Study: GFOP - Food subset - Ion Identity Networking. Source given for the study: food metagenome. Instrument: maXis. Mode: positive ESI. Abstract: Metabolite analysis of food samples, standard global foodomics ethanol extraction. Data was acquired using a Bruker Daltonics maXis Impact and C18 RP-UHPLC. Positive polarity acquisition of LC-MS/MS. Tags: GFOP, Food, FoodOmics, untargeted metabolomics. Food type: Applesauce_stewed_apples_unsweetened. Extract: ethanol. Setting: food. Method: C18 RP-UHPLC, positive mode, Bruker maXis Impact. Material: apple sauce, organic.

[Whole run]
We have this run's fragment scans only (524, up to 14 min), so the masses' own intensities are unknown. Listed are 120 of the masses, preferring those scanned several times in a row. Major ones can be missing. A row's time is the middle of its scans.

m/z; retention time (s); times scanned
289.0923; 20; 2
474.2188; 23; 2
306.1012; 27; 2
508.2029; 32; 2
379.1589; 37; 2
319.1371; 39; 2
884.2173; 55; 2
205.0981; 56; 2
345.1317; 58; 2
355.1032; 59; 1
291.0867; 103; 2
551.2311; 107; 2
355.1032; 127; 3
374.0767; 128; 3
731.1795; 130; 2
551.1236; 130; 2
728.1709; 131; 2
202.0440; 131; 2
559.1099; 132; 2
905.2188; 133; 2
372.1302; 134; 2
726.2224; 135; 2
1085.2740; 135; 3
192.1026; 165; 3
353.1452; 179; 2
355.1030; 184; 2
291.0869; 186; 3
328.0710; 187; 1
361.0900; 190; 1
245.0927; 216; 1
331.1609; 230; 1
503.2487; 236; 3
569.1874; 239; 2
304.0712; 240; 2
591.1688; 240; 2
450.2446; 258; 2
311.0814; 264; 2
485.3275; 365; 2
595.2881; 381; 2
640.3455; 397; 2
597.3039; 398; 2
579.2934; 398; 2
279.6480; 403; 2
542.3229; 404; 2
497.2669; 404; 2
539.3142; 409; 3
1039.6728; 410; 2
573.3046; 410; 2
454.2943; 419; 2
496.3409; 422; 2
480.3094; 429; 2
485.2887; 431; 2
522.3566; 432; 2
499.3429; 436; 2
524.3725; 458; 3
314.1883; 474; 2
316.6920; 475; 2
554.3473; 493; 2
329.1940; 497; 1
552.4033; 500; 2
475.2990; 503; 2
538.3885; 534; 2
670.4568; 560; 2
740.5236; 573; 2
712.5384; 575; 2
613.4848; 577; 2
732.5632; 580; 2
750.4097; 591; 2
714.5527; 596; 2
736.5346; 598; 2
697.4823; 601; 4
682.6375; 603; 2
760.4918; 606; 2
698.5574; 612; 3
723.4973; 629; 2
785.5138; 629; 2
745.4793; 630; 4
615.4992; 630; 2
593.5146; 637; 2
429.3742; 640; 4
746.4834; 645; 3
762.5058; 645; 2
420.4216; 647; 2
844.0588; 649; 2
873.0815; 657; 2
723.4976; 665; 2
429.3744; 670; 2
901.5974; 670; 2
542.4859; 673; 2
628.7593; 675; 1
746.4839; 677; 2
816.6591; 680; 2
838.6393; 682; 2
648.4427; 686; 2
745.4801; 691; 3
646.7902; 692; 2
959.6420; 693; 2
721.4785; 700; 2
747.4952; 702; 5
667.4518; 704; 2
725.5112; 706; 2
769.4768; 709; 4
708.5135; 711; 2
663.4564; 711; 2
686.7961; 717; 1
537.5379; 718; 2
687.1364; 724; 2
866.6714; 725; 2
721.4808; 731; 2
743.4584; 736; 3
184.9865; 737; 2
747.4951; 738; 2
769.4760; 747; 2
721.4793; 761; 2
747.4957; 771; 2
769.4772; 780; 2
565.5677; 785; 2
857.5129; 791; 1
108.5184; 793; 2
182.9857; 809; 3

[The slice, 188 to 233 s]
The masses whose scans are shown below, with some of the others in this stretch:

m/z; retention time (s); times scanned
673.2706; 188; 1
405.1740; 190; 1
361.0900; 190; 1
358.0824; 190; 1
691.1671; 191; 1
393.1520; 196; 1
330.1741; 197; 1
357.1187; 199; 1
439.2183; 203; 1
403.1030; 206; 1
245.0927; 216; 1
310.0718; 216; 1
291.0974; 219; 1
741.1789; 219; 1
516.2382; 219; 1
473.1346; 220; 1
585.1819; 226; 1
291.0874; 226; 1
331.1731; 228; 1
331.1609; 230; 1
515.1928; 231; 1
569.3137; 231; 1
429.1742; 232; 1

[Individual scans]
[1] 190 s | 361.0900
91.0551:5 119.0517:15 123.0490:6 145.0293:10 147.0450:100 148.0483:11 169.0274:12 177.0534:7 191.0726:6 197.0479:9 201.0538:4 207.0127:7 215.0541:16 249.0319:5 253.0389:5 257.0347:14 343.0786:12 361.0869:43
Likely O=C(C=Cc1ccc(O)cc1)OC1CC(O)(C(=O)O)CC(O)C1O or a close isomer (C16H18O8, [M+Na]+).
Peak assignments: 91.0551 C7H7+; 145.0293 C9H5O2+; 147.0450 C9H7O2+; 169.0274 C9H6NaO2+; 177.0534 C8H10NaO3+; 201.0538 C10H10NaO3+; 207.0127 C4H8NaO8+; 215.0541 C7H12NaO6+
Structure candidates for C16H18O8 [M+Na]+, most likely first: O=C(C=Cc1ccc(O)cc1)OC1CC(O)(C(=O)O)CC(O)C1O: 43%; 4-P-Coumaroylquinic acid, O=C(C=Cc1ccc(O)cc1)OC1C(O)CC(O)(C(=O)O)CC1O: 4%; something else: 53%

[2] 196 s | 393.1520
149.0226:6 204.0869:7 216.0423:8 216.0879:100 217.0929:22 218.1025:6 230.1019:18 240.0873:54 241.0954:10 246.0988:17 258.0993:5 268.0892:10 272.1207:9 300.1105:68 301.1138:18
Tentatively COC(=O)NC(C(=O)OC)C(O)Cc1c(C)nc2n(C)c3nc[nH]c3c(=O)n12 (C16H20N6O6, [M+H]+). Class: Carboxylic acids and derivatives.
Peak assignments: 216.0423 C10H6N3O3+; 216.0879 C9H14NO5+; 230.1019 C8H14N4O4+•; 241.0954 C9H13N4O4+; 246.0988 C10H16NO6+; 300.1105 C14H14N5O3+
Structure candidates for C16H20N6O6 [M+H]+, most likely first: COC(=O)NC(C(=O)OC)C(O)Cc1c(C)nc2n(C)c3nc[nH]c3c(=O)n12: 66%; COC(=O)NC(CC(O)c1c(C)nc2n(C)c3nc[nH]c3c(=O)n12)C(=O)OC (in silico): 3%; something else: 31%

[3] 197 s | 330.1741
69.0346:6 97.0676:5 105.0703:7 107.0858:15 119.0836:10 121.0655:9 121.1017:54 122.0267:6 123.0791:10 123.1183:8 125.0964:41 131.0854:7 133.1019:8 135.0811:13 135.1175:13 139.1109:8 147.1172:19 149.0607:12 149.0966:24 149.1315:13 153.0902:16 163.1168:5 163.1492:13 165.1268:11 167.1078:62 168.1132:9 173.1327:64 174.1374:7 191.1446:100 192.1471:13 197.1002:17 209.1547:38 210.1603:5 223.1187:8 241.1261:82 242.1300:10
Ion formula C16H28NO4S+; adduct and structure open.
Peak assignments: 69.0346 C4H5O+; 105.0703 C8H9+; 107.0858 C8H11+; 121.0655 C8H9O+; 121.1017 C9H13+; 123.1183 C9H15+; 125.0964 C8H13O+; 133.1019 C10H13+; 135.0811 C9H11O+; 135.1175 C10H15+; 147.1172 C11H15+; 149.0607 C9H9O2+; 149.0966 C10H13O+; 163.1168 C8H19OS+; 163.1492 C12H19+; 167.1078 C10H15O2+; 173.1327 C13H17+; 191.1446 C13H19O+; 197.1002 C11H17OS+; 209.1547 C13H21O2+

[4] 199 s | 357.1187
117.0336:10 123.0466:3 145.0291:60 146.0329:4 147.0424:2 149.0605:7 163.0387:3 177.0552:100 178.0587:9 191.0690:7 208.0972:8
Ion C16H21O9+, likely [M+H]+ of C16H20O9; structure open. Class: Cinnamic acids and derivatives.
Peak assignments: 117.0336 C8H5O+; 145.0291 C9H5O2+; 149.0605 C9H9O2+; 177.0552 C10H9O3+
Structure candidates for C16H20O9 [M+H]+, most likely first: Feruloyl Hexoside, COc1cc(C=CC(=O)OC2OC(CO)C(O)C(O)C2O)ccc1O: 20%; HY-N2723, COc1cc(C=CC(=O)OCC2OC(O)C(O)C(O)C2O)ccc1O: 8%; something else: 72%

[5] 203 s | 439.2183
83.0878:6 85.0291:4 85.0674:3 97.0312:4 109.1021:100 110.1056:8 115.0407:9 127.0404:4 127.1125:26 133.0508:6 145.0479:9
Ion C19H35O11+, likely [M+H]+ of C19H34O11; structure open. Class: Fatty Acyls.
Peak assignments: 85.0291 C4H5O2+; 109.1021 C8H13+; 115.0407 C5H7O3+; 127.1125 C8H15O+; 133.0508 C5H9O4+

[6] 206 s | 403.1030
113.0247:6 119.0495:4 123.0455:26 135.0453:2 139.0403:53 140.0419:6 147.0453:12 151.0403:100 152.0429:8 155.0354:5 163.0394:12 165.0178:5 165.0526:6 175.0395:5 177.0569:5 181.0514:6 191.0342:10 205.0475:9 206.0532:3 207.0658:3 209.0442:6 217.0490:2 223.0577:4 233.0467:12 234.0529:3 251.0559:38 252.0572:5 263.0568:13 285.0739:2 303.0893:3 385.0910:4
Ion C20H19O9+, likely [M+H]+ of C20H18O9; structure open.
Peak assignments: 113.0247 C5H5O3+; 119.0495 C8H7O+; 123.0455 C7H7O2+; 139.0403 C7H7O3+; 147.0453 C9H7O2+; 151.0403 C8H7O3+; 155.0354 C7H7O4+; 163.0394 C9H7O3+; 175.0395 C10H7O3+; 181.0514 C9H9O4+; 191.0342 C10H7O4+; 233.0467 C12H9O5+; 251.0559 C12H11O6+; 263.0568 C13H11O6+
Structure candidates for C20H18O9 [M+H]+, most likely first: O=C1COC(Cc2c(O)cc(O)c3c2OC(c2ccc(O)c(O)c2)C(O)C3)=C1O: 15%; O=C1COC(Cc2c(O)cc3c(c2O)CC(O)C(c2ccc(O)c(O)c2)O3)=C1O: 10%; something else: 75%

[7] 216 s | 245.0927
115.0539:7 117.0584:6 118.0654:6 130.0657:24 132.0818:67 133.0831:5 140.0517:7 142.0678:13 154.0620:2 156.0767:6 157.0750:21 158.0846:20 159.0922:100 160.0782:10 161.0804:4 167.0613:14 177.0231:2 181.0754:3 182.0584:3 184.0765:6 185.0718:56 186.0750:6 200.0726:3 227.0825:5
Ion C13H13N2O3+, likely [M+H]+ of C13H12N2O3; structure open. Class: Indoles and derivatives.
Peak assignments: 118.0654 C8H8N+; 130.0657 C9H8N+; 132.0818 C9H10N+; 158.0846 C10H10N2+•; 159.0922 C10H11N2+; 167.0613 C11H7N2+; 184.0765 C12H10NO+; 185.0718 C11H9N2O+; 227.0825 C13H11N2O2+
Structure candidates for C13H12N2O3 [M+H]+, most likely first: O=C(O)CC(=O)NC=Cc1c[nH]c2ccccc12 (in silico): 5%; 4-(1H-indol-3-yl)-2-oxopyrrolidine-3-carboxylic acid, O=C(O)C1C(=O)NCC1c1c[nH]c2ccccc12: 5%; something else: 90%

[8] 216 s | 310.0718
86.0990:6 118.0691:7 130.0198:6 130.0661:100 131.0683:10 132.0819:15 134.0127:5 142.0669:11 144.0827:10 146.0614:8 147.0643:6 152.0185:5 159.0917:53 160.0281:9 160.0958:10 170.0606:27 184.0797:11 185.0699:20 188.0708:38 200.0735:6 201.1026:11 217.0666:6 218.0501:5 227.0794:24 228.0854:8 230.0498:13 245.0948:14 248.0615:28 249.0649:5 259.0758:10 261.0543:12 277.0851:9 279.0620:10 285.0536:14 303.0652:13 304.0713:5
Likely calcium adduct ion: CaC11H16N3O5+.

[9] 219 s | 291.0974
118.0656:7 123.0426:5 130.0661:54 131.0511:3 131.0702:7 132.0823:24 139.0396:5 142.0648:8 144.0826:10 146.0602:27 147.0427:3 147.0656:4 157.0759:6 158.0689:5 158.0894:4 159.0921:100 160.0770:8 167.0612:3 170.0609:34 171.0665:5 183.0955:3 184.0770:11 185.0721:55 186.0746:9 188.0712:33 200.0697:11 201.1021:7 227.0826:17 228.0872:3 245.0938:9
Tentatively Malonyltryptophan, O=C(O)CC(=O)NC(Cc1c[nH]c2ccccc12)C(=O)O (C14H14N2O5, [M+H]+). Class: Carboxylic acids and derivatives.
Peak assignments: 118.0656 C8H8N+; 130.0661 C9H8N+; 132.0823 C9H10N+; 139.0396 C7H7O3+; 144.0826 C10H10N+; 146.0602 C9H8NO+; 159.0921 C10H11N2+; 160.0770 C10H10NO+; 170.0609 C11H8NO+; 184.0770 C12H10NO+; 185.0721 C11H9N2O+; 188.0712 C11H10NO2+; 200.0697 C9H12O5+•; 227.0826 C13H11N2O2+; 245.0938 C13H13N2O3+
Structure candidates for C14H14N2O5 [M+H]+, most likely first: Malonyltryptophan, O=C(O)CC(=O)NC(Cc1c[nH]c2ccccc12)C(=O)O: 66%; something else: 34%

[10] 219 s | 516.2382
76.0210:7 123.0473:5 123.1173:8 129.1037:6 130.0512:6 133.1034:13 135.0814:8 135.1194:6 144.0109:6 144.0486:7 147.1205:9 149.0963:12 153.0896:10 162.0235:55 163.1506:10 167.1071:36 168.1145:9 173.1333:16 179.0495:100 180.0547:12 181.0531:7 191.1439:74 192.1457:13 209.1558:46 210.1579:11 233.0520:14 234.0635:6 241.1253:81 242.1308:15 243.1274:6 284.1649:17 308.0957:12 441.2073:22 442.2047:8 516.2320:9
Neutral losses: C2H5NO2 to 441.2073. By mass alone: 173.1333 C13H17+, 135.0814 C9H11O+, 130.0512 C5H8NO3+, 129.1037 C6H13N2O+, 123.1173 C9H15+.

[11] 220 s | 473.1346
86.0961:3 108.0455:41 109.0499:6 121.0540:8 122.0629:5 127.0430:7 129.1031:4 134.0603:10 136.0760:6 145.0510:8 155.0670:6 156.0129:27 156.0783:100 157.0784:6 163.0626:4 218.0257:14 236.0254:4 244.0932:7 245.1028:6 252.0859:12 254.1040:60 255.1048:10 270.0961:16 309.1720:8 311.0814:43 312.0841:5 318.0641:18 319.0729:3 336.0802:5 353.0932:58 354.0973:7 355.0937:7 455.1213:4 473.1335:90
C19H18FN8O6+ fits the precursor's mass; [M+H]+ of C19H17FN8O6. Structure not assigned.
Peak assignments: 122.0629 C4H9FNO2+; 127.0430 C4H4FN4+; 155.0670 C3H11N2O5+; 157.0784 C7H10FN2O+; 163.0626 C7H7N4O+; 270.0961 C8H12N7O4+; 353.0932 C15H10FN8O2+; 473.1335 C19H18FN8O6+ precursor

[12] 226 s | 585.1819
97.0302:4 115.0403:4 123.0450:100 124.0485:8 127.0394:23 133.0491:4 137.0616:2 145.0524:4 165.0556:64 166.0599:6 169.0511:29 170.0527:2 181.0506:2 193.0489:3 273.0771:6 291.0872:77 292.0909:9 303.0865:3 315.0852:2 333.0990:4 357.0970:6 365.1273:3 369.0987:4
Tentatively 3-hydroxyphloretin 2'-O-xylosylglucoside, O=C(CCc1ccc(O)c(O)c1)c1c(O)cc(O)cc1OC1OC(COC2OCC(O)C(O)C2O)C(O)C(O)C1O or a related isomer (C26H32O15, [M+H]+). Class: Flavonoids.
Peak assignments: 123.0450 C7H7O2+; 127.0394 C6H7O3+; 165.0556 C9H9O3+; 169.0511 C8H9O4+; 273.0771 C15H13O5+; 291.0872 C15H15O6+; 333.0990 C17H17O7+

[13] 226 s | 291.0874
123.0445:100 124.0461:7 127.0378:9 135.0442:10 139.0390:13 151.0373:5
Ion C15H15O6+, likely [M+H]+ of C15H14O6; structure open.
Peak assignments: 123.0445 C7H7O2+; 135.0442 C8H7O2+; 139.0390 C7H7O3+
Structure candidates for C15H14O6 [M+H]+, most likely first: 3-Hydroxyphloretin, O=C(CCc1ccc(O)c(O)c1)c1c(O)cc(O)cc1O: 46%; Cc1cc(O)c(C(=O)CCc2ccc(O)c(O)c2)c(=O)o1: 4%; something else: 50%

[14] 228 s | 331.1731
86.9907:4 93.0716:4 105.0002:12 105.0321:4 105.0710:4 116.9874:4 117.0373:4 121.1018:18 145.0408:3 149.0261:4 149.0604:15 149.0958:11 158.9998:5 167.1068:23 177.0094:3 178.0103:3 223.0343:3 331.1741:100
By mass alone: 121.1018 C9H13+, 105.0710 C8H9+.

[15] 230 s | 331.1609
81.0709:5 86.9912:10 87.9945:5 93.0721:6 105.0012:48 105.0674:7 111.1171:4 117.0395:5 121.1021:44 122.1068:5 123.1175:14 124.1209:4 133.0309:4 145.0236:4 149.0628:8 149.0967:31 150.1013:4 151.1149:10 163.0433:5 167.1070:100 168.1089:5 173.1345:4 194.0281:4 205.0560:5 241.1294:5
By mass alone: 123.1175 C9H15+, 121.1021 C9H13+.

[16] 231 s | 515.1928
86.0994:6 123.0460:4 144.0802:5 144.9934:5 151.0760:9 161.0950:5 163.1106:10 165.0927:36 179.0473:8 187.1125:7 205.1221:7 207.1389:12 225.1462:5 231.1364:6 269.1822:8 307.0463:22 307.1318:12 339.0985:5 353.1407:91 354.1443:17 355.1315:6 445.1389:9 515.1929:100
Ion formula probably C22H36NaO10S+.
Peak assignments: 144.9934 C3H6NaO3S+; 151.0760 C9H11O2+; 161.0950 C9H14NaO+; 163.1106 C9H16NaO+; 165.0927 C10H13O2+; 187.1125 C13H15O+; 205.1221 C11H18NaO2+; 207.1389 C13H19O2+; 231.1364 C13H20NaO2+; 353.1407 C16H26NaO5S+; 515.1929 C22H36NaO10S+ precursor

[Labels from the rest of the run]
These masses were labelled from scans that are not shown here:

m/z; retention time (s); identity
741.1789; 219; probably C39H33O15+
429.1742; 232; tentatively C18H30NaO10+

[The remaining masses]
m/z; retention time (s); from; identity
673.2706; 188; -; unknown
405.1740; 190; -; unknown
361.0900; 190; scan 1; likely O=C(C=Cc1ccc(O)cc1)OC1CC(O)(C(=O)O)CC(O)C1O or an isomer, C16H18O8 [M+Na]+
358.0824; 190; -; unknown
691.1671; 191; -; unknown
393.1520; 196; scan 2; tentatively COC(=O)NC(C(=O)OC)C(O)Cc1c(C)nc2n(C)c3nc[nH]c3c(=O)n12, C16H20N6O6 [M+H]+
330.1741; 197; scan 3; C16H28NO4S+
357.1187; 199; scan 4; probably C16H20O9 [M+H]+
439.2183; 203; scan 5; probably C19H34O11 [M+H]+
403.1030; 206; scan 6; probably C20H18O9 [M+H]+
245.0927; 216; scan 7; probably C13H12N2O3 [M+H]+
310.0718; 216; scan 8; probably a calcium adduct ion
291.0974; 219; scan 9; tentatively Malonyltryptophan, C14H14N2O5 [M+H]+
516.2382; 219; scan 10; unknown
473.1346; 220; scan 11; probably C19H17FN8O6 [M+H]+
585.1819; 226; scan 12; tentatively 3-hydroxyphloretin 2'-O-xylosylglucoside or an isomer, C26H32O15 [M+H]+
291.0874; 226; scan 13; probably C15H14O6 [M+H]+
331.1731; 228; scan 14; unknown
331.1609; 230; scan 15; unknown
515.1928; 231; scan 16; tentatively C22H36NaO10S+
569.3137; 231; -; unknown